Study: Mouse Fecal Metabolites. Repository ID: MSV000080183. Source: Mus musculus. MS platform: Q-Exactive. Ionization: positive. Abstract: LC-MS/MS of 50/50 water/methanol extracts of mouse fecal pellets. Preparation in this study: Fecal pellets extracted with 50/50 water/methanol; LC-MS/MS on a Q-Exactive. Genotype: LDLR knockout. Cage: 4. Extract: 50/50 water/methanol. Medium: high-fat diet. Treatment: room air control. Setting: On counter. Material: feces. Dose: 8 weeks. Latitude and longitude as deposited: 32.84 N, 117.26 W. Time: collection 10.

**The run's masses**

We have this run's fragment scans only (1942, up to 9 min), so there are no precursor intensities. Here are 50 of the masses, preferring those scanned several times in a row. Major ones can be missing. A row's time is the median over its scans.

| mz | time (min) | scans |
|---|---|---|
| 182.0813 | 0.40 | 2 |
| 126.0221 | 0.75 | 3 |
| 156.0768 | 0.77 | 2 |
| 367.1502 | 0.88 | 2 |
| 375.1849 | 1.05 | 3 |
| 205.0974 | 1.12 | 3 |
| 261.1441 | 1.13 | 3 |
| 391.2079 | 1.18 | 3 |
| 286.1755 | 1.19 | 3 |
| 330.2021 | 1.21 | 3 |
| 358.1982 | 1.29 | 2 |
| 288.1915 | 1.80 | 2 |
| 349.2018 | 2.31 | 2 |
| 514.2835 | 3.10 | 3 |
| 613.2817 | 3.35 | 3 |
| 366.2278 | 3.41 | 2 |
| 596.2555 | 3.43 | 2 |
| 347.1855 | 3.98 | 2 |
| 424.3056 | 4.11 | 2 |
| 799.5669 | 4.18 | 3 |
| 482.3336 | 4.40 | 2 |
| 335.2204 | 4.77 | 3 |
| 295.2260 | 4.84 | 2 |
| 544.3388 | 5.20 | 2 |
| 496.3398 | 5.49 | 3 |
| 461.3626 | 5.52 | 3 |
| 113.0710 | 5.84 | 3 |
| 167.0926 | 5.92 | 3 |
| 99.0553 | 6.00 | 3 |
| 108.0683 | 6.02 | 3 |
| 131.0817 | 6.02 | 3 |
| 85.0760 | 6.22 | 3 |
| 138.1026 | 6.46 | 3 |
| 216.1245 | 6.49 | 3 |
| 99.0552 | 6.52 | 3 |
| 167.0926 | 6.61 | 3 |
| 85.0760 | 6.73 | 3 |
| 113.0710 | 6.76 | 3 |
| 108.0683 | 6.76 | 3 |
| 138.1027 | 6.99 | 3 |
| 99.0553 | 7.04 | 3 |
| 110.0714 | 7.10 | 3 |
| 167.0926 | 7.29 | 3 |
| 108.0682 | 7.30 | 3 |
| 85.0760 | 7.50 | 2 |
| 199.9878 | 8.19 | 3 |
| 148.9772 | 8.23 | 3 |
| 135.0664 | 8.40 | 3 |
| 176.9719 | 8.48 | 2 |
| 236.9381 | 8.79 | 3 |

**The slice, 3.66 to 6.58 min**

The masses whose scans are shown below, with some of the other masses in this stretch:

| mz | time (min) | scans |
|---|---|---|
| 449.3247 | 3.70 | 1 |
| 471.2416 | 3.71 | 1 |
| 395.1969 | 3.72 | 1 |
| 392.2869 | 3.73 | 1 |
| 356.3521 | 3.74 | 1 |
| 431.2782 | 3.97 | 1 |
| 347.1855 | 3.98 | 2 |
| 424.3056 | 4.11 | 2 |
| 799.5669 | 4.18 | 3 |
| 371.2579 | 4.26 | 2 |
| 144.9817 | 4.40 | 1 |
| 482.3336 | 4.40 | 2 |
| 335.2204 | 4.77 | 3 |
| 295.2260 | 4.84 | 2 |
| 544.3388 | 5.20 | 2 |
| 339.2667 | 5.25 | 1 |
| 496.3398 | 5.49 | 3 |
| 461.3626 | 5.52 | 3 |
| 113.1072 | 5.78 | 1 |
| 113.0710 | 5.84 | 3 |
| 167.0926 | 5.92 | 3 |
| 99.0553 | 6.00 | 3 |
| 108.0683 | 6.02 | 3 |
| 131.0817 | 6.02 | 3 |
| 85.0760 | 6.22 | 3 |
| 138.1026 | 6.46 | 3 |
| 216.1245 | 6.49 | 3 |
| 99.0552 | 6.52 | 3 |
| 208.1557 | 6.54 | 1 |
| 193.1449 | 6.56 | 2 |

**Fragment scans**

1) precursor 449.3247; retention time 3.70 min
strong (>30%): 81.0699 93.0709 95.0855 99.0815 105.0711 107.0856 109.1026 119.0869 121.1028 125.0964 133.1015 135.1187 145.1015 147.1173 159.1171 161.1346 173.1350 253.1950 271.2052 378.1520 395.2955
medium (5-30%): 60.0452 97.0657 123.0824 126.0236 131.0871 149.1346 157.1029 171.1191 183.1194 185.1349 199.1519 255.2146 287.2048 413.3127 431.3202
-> Composition C27H45O5+; not identified further. A better scan would help confirm this.

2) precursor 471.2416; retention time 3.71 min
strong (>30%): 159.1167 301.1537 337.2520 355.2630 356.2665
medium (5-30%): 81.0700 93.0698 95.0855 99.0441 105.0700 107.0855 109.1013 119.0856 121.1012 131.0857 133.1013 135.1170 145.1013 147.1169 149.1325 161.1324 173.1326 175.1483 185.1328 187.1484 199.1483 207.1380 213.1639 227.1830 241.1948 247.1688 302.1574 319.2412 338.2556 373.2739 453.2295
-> Ion formula probably C24H39O7S+. (p = 0.74) Likely class: Steroids and steroid derivatives.

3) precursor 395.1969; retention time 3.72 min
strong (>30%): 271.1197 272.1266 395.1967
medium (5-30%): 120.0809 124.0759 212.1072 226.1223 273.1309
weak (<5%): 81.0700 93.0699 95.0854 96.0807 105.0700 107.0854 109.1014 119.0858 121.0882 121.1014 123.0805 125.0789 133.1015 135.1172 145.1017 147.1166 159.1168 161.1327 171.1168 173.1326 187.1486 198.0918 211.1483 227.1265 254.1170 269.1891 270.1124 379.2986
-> Ion formula probably C23H27N2O4+. (p = 0.81)

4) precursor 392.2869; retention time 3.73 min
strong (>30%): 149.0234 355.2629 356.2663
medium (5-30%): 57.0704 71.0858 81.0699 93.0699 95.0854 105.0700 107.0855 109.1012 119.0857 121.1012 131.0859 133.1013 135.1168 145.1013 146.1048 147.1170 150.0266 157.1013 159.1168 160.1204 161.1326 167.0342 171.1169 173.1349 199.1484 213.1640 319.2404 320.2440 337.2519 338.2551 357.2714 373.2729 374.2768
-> Composition C24H39O4+; not identified further. (p = 0.97) Likely class: Steroids and steroid derivatives. What was isolated is the M+1 isotope of that ion.

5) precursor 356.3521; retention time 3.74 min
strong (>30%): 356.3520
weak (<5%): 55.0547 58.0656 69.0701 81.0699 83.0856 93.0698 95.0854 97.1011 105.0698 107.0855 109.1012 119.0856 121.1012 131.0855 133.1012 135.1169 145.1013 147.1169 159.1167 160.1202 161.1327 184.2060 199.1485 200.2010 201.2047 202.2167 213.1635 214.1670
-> Ion formula probably C22H46NO2+. (p = 0.71)

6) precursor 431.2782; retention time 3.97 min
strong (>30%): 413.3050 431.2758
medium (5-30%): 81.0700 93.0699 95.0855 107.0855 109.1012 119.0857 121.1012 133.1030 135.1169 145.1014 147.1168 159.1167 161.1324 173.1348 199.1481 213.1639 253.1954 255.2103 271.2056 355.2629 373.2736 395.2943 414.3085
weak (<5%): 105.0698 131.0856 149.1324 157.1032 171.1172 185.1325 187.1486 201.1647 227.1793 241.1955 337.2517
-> Ion formula probably C24H40NaO5+. (p = 0.79)

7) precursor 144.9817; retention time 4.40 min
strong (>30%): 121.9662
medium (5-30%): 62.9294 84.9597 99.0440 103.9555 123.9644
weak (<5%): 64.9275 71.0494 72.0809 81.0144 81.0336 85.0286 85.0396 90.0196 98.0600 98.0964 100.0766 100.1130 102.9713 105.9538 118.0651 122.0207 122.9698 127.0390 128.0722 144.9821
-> Reads as inorganic or metal-containing ion. (p = 0.80)

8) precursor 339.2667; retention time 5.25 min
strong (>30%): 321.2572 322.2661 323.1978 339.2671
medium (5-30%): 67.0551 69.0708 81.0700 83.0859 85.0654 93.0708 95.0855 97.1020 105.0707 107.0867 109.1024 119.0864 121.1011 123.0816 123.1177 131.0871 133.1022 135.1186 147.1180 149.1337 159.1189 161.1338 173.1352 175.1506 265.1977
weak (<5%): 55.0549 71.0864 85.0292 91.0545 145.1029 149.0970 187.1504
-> Composition C24H35O+; not identified further. (p = 0.92)

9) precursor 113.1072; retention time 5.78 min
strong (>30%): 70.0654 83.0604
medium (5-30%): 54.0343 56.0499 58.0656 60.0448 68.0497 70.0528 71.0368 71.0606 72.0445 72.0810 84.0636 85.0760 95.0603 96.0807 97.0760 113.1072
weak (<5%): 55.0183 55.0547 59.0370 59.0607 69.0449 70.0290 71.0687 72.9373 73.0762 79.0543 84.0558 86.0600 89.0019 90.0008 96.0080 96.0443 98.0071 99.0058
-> C6H13N2+; most likely C6H12N2 as [M+H]+. No structure assigned. (p = 0.88)

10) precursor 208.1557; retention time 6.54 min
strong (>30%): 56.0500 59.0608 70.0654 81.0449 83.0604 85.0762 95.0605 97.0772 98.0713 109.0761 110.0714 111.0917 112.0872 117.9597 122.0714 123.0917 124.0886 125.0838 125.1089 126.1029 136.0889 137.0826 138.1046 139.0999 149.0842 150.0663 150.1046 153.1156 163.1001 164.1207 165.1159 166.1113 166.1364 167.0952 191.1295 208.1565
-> Ion formula probably C10H18N5+. This spectrum alone may not be enough to confirm it.

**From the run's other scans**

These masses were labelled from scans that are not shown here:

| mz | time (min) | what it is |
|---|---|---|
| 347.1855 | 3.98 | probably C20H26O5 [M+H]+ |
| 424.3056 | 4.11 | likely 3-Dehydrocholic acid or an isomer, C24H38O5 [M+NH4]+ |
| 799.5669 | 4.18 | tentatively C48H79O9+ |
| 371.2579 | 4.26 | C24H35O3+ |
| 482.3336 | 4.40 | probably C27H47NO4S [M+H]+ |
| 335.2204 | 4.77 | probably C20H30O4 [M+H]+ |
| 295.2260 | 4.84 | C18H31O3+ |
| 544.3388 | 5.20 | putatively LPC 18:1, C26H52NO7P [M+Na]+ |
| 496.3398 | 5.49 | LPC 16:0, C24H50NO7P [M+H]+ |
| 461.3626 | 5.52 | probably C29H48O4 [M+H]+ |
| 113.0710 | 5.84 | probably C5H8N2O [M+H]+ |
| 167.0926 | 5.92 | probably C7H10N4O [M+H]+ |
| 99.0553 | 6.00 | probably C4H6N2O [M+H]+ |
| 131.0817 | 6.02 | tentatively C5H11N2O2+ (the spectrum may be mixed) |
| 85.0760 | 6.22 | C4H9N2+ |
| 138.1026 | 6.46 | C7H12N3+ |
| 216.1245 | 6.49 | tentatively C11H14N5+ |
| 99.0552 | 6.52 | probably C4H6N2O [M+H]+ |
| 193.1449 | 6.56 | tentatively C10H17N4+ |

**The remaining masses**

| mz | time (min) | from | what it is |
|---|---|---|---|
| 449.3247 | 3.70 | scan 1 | probably C27H45O5+ |
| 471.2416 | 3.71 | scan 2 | tentatively C24H39O7S+ |
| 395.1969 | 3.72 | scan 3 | tentatively C23H27N2O4+ |
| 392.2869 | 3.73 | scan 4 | perhaps an isotope peak of C24H39O4+ |
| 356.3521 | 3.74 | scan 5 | tentatively C22H46NO2+ |
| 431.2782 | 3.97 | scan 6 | tentatively C24H40NaO5+ |
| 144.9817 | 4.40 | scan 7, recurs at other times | probably an inorganic or metal-containing ion (perhaps background, or a peak's tail) |
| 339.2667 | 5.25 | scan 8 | C24H35O+ |
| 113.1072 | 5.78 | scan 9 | probably C6H12N2 [M+H]+ |
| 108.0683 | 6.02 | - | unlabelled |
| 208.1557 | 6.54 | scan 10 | tentatively C10H18N5+ |